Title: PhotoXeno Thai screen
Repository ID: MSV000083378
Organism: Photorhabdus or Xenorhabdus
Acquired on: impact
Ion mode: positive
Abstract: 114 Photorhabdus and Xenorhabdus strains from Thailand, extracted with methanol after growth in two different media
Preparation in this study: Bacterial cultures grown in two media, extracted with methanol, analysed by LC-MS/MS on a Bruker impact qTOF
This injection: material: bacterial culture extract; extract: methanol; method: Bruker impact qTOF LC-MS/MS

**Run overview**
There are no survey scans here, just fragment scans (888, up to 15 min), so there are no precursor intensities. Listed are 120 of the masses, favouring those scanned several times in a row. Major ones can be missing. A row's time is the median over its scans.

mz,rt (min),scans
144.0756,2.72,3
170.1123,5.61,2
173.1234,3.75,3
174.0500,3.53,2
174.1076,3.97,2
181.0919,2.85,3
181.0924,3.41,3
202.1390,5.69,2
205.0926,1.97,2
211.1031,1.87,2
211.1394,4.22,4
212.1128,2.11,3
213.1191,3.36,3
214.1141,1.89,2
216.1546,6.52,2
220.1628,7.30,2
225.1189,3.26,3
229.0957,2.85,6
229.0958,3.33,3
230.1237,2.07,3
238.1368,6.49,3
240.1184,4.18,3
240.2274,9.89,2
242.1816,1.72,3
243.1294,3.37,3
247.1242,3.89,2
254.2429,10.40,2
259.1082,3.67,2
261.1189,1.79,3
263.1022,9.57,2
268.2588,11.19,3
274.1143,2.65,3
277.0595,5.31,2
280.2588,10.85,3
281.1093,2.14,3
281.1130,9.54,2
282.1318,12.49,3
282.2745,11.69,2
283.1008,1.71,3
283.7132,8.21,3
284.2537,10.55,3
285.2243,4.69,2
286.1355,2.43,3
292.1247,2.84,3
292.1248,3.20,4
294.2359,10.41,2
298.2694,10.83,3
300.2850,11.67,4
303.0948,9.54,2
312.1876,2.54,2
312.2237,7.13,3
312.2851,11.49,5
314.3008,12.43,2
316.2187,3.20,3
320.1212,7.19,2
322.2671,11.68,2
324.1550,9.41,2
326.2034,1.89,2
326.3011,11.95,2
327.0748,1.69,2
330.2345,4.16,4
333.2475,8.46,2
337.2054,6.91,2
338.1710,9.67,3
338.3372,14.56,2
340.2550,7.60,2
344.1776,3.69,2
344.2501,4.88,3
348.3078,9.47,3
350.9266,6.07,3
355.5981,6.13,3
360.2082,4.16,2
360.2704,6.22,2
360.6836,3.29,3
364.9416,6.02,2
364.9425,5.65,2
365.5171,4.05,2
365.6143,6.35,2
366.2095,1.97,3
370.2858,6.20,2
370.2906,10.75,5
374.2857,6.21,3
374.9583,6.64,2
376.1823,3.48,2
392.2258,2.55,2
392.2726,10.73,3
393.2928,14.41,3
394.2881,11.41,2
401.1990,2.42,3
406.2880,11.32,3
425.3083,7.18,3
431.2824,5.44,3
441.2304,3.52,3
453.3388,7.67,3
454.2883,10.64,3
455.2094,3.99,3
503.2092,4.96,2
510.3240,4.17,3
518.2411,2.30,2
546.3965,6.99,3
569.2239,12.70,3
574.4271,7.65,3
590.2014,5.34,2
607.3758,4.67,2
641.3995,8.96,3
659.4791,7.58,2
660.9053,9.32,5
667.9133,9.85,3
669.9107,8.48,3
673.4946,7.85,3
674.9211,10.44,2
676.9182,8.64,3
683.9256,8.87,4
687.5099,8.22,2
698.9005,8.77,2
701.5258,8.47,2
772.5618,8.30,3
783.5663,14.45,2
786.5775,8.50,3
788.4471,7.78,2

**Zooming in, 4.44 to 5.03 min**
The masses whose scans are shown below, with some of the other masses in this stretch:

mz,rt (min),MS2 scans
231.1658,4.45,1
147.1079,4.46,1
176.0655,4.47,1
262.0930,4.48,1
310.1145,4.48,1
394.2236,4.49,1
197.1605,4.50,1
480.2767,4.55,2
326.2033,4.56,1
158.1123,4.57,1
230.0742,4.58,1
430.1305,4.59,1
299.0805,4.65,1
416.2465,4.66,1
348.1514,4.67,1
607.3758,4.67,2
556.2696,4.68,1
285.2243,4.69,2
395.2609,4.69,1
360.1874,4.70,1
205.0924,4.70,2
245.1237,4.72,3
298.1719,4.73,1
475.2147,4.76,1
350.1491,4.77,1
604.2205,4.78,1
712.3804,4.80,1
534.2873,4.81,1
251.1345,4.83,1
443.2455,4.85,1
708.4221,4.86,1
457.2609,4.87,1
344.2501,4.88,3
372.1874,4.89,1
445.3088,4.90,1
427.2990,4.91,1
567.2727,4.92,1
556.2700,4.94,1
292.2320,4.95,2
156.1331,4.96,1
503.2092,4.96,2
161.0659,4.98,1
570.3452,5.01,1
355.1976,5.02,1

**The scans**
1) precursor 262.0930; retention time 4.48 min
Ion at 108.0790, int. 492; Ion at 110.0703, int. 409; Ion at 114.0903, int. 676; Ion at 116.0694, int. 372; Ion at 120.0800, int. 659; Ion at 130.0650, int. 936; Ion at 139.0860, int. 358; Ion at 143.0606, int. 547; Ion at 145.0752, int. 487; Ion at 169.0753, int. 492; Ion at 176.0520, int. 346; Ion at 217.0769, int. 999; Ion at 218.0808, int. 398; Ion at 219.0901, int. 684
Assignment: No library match. No confident formula. Small ions: 116.0694 C5H10NO2+.

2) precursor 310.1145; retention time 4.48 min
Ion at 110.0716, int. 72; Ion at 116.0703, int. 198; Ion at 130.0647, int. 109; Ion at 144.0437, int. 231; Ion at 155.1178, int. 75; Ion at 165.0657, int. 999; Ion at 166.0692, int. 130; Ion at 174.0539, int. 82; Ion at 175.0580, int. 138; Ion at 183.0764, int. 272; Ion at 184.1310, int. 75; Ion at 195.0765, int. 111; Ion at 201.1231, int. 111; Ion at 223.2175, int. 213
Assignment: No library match. No confident formula. Small ions: 116.0703 C5H10NO2+.

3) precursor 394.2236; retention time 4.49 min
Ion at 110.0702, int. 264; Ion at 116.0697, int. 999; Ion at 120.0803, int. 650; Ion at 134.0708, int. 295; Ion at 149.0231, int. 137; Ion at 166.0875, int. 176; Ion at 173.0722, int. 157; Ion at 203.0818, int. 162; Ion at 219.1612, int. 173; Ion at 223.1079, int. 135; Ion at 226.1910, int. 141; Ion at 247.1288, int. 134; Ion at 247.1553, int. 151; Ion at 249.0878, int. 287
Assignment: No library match. No confident formula. Small ions: 116.0697 C5H10NO2+.

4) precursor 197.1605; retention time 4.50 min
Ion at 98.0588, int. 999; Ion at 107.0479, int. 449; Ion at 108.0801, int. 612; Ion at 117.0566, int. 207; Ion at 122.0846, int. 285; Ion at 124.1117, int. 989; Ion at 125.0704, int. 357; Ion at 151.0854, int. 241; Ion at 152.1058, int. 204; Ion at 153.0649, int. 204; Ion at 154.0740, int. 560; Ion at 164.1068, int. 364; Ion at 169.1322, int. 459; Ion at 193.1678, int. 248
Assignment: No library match. No confident formula.

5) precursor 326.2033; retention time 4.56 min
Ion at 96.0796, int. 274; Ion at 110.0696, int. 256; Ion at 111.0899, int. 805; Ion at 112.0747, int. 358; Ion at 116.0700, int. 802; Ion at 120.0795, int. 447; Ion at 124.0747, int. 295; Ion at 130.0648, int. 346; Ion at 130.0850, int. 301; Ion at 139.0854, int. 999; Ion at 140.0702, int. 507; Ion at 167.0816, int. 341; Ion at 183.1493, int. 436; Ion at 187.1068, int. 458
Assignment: Ion C16H28N3O4+, likely [M+H]+ of C16H27N3O4; structure open. This scan alone may not settle the call. (p = 0.72).
Annotated peaks:
96.0796 C6H10N+
110.0696 C5H8N3+
111.0899 C6H11N2+
112.0747 C6H10NO+
116.0700 C5H10NO2+
120.0795 C8H10N+
124.0747 C7H10NO+
130.0648 C9H8N+
130.0850 C6H12NO2+
139.0854 C7H11N2O+
140.0702 C7H10NO2+
167.0816 C8H11N2O2+
183.1493 C10H19N2O+
187.1068 C8H15N2O3+

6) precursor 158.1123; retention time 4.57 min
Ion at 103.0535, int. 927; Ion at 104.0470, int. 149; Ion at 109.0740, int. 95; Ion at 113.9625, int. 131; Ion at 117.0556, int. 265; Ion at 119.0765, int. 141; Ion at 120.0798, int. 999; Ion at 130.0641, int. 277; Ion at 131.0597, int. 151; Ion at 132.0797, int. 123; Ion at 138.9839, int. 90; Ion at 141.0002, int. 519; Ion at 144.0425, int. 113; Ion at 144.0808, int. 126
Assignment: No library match. No confident formula.

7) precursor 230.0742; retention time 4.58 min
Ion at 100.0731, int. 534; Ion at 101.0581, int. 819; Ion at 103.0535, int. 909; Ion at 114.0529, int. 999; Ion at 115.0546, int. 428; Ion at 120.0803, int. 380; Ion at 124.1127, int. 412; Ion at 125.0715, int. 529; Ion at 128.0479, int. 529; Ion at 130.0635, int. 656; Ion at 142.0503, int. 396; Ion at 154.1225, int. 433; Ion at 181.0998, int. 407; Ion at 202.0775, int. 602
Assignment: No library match. No confident formula.

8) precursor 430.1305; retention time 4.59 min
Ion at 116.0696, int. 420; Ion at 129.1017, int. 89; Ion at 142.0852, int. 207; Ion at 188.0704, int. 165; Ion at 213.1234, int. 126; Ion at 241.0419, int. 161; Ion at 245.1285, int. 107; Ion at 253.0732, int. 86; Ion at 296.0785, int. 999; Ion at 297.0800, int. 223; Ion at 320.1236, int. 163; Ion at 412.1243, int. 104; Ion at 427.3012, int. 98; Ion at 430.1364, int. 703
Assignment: [M+H]+ of C19H19N5O7; best candidate, uncertain: O=c1[nH]c(=O)c2nc(-c3c[nH]c4ccccc34)c(=O)n(CC(O)C(O)C(O)CO)c2[nH]1. (p = 0.65). Likely class: Pteridines and derivatives. This scan alone may not settle the call.
Annotated peaks:
116.0696 C5H10NO2+
142.0852 C7H12NO2+
188.0704 C11H10NO2+
241.0419 C9H9N2O6+
245.1285 C14H17N2O2+
296.0785 C14H10N5O3+
320.1236 C15H18N3O5+
412.1243 C19H18N5O6+ loss of H2O
430.1364 C19H20N5O7+ (precursor)
Structure candidates for C19H19N5O7 [M+H]+, most likely first:
0.65 O=c1[nH]c(=O)c2nc(-c3c[nH]c4ccccc34)c(=O)n(CC(O)C(O)C(O)CO)c2[nH]1
0.35 other

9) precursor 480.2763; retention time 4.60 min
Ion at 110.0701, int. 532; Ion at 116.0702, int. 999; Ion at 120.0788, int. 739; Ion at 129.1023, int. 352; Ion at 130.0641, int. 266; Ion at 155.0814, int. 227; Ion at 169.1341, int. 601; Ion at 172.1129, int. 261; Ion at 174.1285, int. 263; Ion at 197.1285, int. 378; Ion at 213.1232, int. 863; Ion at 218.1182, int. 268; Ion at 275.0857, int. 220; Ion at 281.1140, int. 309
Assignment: Ion formula probably C23H38N5O6+. This scan alone may not settle the call. (p = 0.70).
Annotated peaks:
110.0701 C5H8N3+
116.0702 C5H10NO2+
120.0788 C8H10N+
130.0641 C9H8N+
155.0814 C7H11N2O2+
169.1341 C9H17N2O+
172.1129 C12H14N+
174.1285 C12H16N+
197.1285 C10H17N2O2+
213.1232 C10H17N2O3+
218.1182 C13H16NO2+
281.1140 C13H17N2O5+
Structure candidates for C23H37N5O6 [M+H]+, most likely first:
0.22 CCC(C)C(NC(=O)C1CCCN1C(=O)CNC(=O)C1CCCN1)C(=O)N1CCCC1C(=O)O
0.03 CC(C)CC(NC(=O)C1CCCN1C(=O)CNC(=O)C1CCCN1)C(=O)N1CCCC1C(=O)O (in silico)
0.75 other

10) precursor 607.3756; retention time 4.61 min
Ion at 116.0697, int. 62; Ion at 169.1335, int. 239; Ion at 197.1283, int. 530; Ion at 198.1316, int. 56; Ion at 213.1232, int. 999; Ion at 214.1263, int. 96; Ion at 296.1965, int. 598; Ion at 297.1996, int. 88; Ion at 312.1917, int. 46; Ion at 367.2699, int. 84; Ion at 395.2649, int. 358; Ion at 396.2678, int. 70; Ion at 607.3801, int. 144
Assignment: [M+H]+ of C30H50N6O7; a weak lead is CC(C)C(NC(=O)C1CCCN1)C(=O)NC(C(=O)NC(C(=O)N1CCCC1C(=O)N1CCCC1C(=O)O)C(C)C)C(C)C or something close to it. (p = 0.65). Likely class: Polypeptides.
Annotated peaks:
116.0697 C5H10NO2+
169.1335 C9H17N2O+
197.1283 C10H17N2O2+
213.1232 C10H17N2O3+
607.3801 C30H51N6O7+ (precursor)

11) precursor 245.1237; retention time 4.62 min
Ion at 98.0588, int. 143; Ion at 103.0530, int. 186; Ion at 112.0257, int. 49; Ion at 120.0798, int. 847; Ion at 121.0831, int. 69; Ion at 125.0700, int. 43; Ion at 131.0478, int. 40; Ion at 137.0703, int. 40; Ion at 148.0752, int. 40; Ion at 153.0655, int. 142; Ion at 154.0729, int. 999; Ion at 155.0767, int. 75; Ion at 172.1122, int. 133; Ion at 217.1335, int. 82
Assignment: [M+H]+ of C14H16N2O2; probably cyclo(L-Phe-D-Pro), O=C1NC(Cc2ccccc2)C(=O)N2CCCC12 or a near isomer. (p = 0.84). Likely class: Carboxylic acids and derivatives.
Annotated peaks:
98.0588 C5H8NO+
103.0530 C8H7+
120.0798 C8H10N+
125.0700 C6H9N2O+
153.0655 C7H9N2O2+ loss of C7H8
172.1122 C12H14N+ loss of C2H3NO2
217.1335 C13H17N2O+ loss of CO

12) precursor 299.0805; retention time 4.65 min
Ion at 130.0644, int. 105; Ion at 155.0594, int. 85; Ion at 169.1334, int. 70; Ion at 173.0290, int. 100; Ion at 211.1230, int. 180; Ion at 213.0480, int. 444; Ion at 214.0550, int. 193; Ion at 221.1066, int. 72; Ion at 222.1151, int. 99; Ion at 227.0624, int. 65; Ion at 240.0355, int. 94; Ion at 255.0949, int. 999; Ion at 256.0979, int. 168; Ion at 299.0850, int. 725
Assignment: Ion formula probably C16H15N2O2S+. (p = 0.72).
Annotated peaks:
130.0644 C9H8N+
155.0594 C10H7N2+
211.1230 C14H15N2+ loss of C2O2S
213.0480 C12H9N2S+ loss of C4H6O2
221.1066 C15H13N2+ loss of CH2O2S
227.0624 C13H11N2S+ loss of C3H4O2
255.0949 C15H15N2S+ loss of CO2
299.0850 C16H15N2O2S+ (precursor)

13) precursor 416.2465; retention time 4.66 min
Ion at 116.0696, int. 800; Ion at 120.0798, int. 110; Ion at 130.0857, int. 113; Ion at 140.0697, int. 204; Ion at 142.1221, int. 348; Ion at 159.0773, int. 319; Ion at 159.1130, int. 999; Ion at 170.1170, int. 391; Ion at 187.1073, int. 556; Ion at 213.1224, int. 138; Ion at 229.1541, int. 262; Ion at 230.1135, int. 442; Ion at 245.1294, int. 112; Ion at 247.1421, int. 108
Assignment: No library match. No confident formula. Small ions: 116.0696 C5H10NO2+.

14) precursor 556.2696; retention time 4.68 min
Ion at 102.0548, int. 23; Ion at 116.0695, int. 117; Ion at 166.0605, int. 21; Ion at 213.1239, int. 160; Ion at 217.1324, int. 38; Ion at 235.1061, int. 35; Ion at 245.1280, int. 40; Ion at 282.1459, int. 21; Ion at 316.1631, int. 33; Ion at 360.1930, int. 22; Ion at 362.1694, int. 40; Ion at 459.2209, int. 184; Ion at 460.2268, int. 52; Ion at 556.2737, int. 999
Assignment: Ion C26H39N5NaO7+, likely [M+Na]+ of C26H39N5O7; structure open. (p = 0.78).
Annotated peaks:
102.0548 C4H8NO2+
116.0695 C5H10NO2+
556.2737 C26H39N5NaO7+ (precursor)

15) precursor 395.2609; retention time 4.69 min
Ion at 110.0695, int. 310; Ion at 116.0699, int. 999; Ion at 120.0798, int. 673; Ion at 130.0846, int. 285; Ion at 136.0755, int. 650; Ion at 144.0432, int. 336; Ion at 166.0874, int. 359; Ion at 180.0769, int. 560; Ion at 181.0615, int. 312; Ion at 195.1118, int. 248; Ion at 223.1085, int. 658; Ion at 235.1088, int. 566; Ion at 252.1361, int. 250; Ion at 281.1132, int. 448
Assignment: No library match. No confident formula. Small ions: 116.0699 C5H10NO2+.

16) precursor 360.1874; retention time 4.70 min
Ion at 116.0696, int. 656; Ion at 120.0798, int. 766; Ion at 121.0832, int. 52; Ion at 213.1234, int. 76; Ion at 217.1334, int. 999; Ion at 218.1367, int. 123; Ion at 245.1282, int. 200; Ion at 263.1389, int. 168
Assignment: [M+H]+ of C19H25N3O4; a weak lead is Pro-Phe-Pro, O=C(NC(Cc1ccccc1)C(=O)N1CCCC1C(=O)O)C1CCCN1 or something close to it. (p = 0.58). Likely class: Polypeptides.
Annotated peaks:
116.0696 C5H10NO2+
120.0798 C8H10N+
213.1234 C10H17N2O3+
217.1334 C13H17N2O+
245.1282 C14H17N2O2+
263.1389 C14H19N2O3+ loss of C5H7NO

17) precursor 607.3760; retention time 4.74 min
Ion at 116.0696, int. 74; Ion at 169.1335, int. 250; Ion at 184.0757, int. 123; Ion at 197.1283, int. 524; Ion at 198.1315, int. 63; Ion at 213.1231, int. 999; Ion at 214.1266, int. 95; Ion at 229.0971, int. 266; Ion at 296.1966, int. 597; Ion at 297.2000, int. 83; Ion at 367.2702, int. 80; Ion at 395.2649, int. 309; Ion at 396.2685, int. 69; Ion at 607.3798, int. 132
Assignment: [M+H]+ of C30H50N6O7; a weak lead is CC(C)C(NC(=O)C1CCCN1)C(=O)NC(C(=O)NC(C(=O)N1CCCC1C(=O)N1CCCC1C(=O)O)C(C)C)C(C)C or something close to it. (p = 0.63). Likely class: Polypeptides.
Annotated peaks:
116.0696 C5H10NO2+
169.1335 C9H17N2O+
184.0757 C12H10NO+
197.1283 C10H17N2O2+
213.1231 C10H17N2O3+
229.0971 C13H13N2O2+
607.3798 C30H51N6O7+ (precursor)

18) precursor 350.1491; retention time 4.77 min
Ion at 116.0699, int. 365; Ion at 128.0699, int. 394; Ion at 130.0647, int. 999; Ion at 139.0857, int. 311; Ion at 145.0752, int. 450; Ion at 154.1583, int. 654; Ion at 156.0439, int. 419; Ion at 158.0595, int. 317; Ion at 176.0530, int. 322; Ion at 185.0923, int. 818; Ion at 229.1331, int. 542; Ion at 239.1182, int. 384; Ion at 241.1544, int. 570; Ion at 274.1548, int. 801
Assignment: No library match. Tentative formulas, best first: C20H20N3O3+ 0.21. Small ions: 154.1583 C10H20N+, 116.0699 C5H10NO2+.

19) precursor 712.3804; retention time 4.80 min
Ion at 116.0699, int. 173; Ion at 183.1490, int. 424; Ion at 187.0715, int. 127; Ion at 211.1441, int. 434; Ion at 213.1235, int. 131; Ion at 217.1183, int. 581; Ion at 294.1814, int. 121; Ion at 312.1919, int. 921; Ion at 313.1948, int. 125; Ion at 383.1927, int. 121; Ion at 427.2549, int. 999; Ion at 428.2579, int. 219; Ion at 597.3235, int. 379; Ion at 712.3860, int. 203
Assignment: Ion formula probably C32H54N7O11+. (p = 0.59).
Annotated peaks:
116.0699 C5H10NO2+
183.1490 C10H19N2O+
211.1441 C11H19N2O2+
213.1235 C10H17N2O3+
712.3860 C32H54N7O11+ (precursor)

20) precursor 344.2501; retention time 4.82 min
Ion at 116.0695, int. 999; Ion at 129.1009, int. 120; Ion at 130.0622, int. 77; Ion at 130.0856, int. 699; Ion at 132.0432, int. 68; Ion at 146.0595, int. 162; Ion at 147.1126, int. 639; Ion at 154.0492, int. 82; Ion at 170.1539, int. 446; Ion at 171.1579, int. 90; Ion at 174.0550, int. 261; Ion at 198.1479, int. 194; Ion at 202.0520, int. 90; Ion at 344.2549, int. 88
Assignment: Ion C17H34N3O4+, likely [M+H]+ of C17H33N3O4; structure open. (p = 0.74).
Annotated peaks:
116.0695 C5H10NO2+
130.0856 C6H12NO2+
132.0432 C8H6NO+
146.0595 C9H8NO+
147.1126 C6H15N2O2+
154.0492 C7H8NO3+
170.1539 C10H20NO+
174.0550 C10H8NO2+
198.1479 C11H20NO2+
344.2549 C17H34N3O4+ (precursor)

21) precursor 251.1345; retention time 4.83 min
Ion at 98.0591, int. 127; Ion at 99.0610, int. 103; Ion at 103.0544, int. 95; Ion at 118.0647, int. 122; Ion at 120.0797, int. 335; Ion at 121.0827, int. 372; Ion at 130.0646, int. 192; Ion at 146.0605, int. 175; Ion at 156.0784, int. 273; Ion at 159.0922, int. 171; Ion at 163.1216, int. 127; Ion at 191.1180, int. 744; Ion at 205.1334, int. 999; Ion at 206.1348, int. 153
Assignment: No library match. No confident formula.

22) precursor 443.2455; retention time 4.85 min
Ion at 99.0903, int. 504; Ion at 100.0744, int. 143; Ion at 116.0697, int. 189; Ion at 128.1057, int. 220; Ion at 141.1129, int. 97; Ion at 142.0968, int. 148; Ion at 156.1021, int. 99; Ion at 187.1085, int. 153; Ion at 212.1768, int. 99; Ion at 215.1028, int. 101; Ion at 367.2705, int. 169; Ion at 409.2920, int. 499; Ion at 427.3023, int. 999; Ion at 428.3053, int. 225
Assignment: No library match. No confident formula. Small ions: 116.0697 C5H10NO2+, 99.0903 C5H11N2+.

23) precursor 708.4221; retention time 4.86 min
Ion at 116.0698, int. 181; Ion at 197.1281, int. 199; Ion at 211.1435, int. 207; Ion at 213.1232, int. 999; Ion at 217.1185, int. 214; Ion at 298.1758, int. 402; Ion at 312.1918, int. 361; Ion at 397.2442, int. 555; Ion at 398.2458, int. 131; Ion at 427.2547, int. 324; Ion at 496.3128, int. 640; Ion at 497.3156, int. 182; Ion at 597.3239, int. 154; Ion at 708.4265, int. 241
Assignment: [M+H]+ of C34H57N7O9; probably CC(C)C(NC(=O)C(NC(=O)C1CCCN1C(=O)C(N)C(C)O)C(C)C)C(=O)NC(C(=O)N1CCCC1C(=O)N1CCCC1C(=O)O)C(C)C or a near isomer. (p = 0.76). Likely class: Polypeptides.
Annotated peaks:
116.0698 C5H10NO2+
197.1281 C10H17N2O2+
211.1435 C11H19N2O2+
213.1232 C10H17N2O3+
708.4265 C34H58N7O9+ (precursor)

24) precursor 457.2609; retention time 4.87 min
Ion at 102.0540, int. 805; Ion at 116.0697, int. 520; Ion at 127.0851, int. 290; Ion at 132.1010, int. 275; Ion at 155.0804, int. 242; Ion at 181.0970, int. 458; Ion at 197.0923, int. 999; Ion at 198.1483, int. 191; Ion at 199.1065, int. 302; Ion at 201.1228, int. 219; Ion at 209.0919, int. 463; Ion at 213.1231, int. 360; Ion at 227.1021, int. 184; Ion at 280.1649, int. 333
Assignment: Ion C21H37N4O7+, likely [M+H]+ of C21H36N4O7; structure open. This scan alone may not settle the call. (p = 0.89).
Annotated peaks:
102.0540 C4H8NO2+
116.0697 C5H10NO2+
127.0851 C6H11N2O+
132.1010 C6H14NO2+
155.0804 C7H11N2O2+
181.0970 C9H13N2O2+
197.0923 C9H13N2O3+
198.1483 C11H20NO2+
199.1065 C9H15N2O3+
201.1228 C9H17N2O3+
209.0919 C10H13N2O3+
213.1231 C10H17N2O3+
227.1021 C10H15N2O4+

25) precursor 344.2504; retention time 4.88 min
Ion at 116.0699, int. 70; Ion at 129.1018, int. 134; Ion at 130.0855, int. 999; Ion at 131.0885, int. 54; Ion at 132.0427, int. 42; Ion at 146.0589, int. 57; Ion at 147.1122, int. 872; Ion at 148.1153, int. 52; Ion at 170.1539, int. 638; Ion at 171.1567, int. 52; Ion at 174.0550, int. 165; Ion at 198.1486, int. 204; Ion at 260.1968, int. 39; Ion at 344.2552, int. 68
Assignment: Ion C17H34N3O4+, likely [M+H]+ of C17H33N3O4; structure open. (p = 0.77).
Annotated peaks:
116.0699 C5H10NO2+
130.0855 C6H12NO2+
132.0427 C8H6NO+
146.0589 C9H8NO+
147.1122 C6H15N2O2+
170.1539 C10H20NO+
174.0550 C10H8NO2+
198.1486 C11H20NO2+
344.2552 C17H34N3O4+ (precursor)

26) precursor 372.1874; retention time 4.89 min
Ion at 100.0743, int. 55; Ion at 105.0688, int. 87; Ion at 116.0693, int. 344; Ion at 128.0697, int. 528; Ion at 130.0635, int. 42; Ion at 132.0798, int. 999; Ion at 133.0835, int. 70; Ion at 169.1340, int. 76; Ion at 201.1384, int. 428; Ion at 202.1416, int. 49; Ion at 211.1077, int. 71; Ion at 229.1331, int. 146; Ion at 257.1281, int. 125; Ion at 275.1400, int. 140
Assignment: Ion formula probably C20H26N3O4+. (p = 0.65).
Annotated peaks:
100.0743 C5H10NO+
105.0688 C8H9+
116.0693 C5H10NO2+
128.0697 C6H10NO2+
130.0635 C9H8N+
132.0798 C9H10N+
169.1340 C9H17N2O+
201.1384 C13H17N2+
211.1077 C10H15N2O3+
229.1331 C14H17N2O+
257.1281 C15H17N2O2+

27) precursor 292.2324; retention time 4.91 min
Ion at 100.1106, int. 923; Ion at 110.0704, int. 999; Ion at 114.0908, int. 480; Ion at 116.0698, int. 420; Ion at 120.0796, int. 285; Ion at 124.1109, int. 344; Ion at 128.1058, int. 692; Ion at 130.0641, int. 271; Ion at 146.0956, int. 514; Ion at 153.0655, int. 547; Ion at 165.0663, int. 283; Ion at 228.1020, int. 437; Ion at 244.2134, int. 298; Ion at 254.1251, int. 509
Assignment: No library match. No confident formula. Small ions: 100.1106 C6H14N+.

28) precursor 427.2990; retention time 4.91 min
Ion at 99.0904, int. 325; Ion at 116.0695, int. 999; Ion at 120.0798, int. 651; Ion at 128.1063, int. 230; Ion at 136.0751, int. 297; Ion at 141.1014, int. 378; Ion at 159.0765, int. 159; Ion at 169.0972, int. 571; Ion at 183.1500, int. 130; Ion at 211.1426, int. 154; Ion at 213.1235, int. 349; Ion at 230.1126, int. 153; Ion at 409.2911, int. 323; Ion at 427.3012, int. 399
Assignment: Ion C20H39N6O4+, likely [M+H]+ of C20H38N6O4; structure open. (p = 0.88).
Annotated peaks:
99.0904 C5H11N2+
116.0695 C5H10NO2+
120.0798 C8H10N+
128.1063 C7H14NO+
136.0751 C8H10NO+
141.1014 C7H13N2O+
159.0765 C6H11N2O3+
169.0972 C8H13N2O2+
183.1500 C10H19N2O+
211.1426 C11H19N2O2+
213.1235 C10H17N2O3+
230.1126 C9H16N3O4+
409.2911 C20H37N6O3+ loss of H2O
427.3012 C20H39N6O4+ (precursor)
Structure candidates for C20H38N6O4 [M+H]+, most likely first:
0.15 leupeptin, CC(=O)NC(CC(C)C)C(=O)NC(CC(C)C)C(=O)NC(C=O)CCCNC(=N)N
0.03 CCC(C)C(NC(=O)C(CC(C)C)NC(C)=O)C(=O)NC1CCCN(C(=N)N)C1O
0.82 other

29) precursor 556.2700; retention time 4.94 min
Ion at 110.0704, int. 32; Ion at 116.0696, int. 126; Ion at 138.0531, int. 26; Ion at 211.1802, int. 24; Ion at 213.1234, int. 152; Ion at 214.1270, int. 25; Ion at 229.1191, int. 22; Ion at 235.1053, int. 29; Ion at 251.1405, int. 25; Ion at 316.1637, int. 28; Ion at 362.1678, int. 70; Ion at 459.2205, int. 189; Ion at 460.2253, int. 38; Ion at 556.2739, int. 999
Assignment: Ion C26H39N5NaO7+, likely [M+Na]+ of C26H39N5O7; structure open. (p = 0.78).
Annotated peaks:
110.0704 C5H8N3+
116.0696 C5H10NO2+
211.1802 C12H23N2O+
556.2739 C26H39N5NaO7+ (precursor)

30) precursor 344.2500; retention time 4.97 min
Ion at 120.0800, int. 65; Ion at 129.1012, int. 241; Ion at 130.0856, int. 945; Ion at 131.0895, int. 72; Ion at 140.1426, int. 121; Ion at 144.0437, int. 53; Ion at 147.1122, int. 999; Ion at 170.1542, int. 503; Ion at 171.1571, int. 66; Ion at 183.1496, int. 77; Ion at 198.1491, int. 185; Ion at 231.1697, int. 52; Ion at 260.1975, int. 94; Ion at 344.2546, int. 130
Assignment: Ion C17H34N3O4+, likely [M+H]+ of C17H33N3O4; structure open. (p = 0.77).
Annotated peaks:
120.0800 C8H10N+
130.0856 C6H12NO2+
140.1426 C9H18N+
144.0437 C9H6NO+
147.1122 C6H15N2O2+
170.1542 C10H20NO+
183.1496 C10H19N2O+
198.1491 C11H20NO2+
231.1697 C11H23N2O3+
344.2546 C17H34N3O4+ (precursor)

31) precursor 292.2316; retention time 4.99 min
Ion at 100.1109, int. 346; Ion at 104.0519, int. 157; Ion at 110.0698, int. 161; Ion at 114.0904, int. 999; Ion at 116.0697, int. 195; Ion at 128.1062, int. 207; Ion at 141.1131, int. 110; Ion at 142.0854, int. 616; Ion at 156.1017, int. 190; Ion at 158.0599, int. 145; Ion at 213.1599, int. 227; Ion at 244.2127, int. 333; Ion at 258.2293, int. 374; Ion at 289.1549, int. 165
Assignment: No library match. No confident formula. Small ions: 100.1109 C6H14N+.

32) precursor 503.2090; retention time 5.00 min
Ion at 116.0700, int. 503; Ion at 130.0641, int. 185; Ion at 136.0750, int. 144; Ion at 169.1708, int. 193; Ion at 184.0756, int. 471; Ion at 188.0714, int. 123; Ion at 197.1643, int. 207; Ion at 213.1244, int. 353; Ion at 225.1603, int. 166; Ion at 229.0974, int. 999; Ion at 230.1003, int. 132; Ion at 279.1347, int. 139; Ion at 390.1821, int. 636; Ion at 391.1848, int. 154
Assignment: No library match. No confident formula. Small ions: 169.1708 C10H21N2+, 116.0700 C5H10NO2+.

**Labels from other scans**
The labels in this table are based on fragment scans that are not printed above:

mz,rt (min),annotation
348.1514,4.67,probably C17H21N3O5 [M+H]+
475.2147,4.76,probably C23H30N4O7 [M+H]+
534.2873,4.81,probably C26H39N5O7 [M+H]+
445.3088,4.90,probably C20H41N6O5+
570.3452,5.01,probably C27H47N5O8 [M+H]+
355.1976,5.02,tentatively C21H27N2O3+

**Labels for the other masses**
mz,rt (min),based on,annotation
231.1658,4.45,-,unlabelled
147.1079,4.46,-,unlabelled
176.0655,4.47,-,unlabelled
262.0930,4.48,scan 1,unlabelled
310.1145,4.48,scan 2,unlabelled
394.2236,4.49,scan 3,unlabelled
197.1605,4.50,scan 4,unlabelled
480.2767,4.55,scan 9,tentatively C23H38N5O6+
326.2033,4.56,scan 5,probably C16H27N3O4 [M+H]+
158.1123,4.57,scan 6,unlabelled
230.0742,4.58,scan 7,unlabelled
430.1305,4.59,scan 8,"tentatively O=c1[nH]c(=O)c2nc(-c3c[nH]c4ccccc34)c(=O)n(CC(O)C(O)C(O)CO)c2[nH]1, C19H19N5O7 [M+H]+"
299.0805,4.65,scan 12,tentatively C16H15N2O2S+
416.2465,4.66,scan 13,unlabelled
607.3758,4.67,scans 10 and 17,"tentatively CC(C)C(NC(=O)C1CCCN1)C(=O)NC(C(=O)NC(C(=O)N1CCCC1C(=O)N1CCCC1C(=O)O)C(C)C)C(C)C or an isomer, C30H50N6O7 [M+H]+"
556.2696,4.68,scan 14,probably C26H39N5O7 [M+Na]+
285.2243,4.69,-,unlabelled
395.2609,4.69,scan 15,unlabelled
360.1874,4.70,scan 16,"tentatively Pro-Phe-Pro or an isomer, C19H25N3O4 [M+H]+"
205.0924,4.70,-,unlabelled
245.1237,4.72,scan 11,"likely cyclo(L-Phe-D-Pro) or an isomer, C14H16N2O2 [M+H]+"
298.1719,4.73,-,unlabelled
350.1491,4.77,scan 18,unlabelled
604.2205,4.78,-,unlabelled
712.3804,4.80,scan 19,tentatively C32H54N7O11+
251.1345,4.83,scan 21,unlabelled
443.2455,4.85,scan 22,unlabelled
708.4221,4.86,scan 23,"likely CC(C)C(NC(=O)C(NC(=O)C1CCCN1C(=O)C(N)C(C)O)C(C)C)C(=O)NC(C(=O)N1CCCC1C(=O)N1CCCC1C(=O)O)C(C)C or an isomer, C34H57N7O9 [M+H]+"
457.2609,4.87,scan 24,probably C21H36N4O7 [M+H]+
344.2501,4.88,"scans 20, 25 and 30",probably C17H33N3O4 [M+H]+
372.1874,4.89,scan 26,tentatively C20H26N3O4+
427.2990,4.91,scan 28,probably C20H38N6O4 [M+H]+
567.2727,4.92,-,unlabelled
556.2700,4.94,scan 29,probably C26H39N5O7 [M+Na]+
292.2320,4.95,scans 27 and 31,unlabelled
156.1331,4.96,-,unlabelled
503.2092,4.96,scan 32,unlabelled
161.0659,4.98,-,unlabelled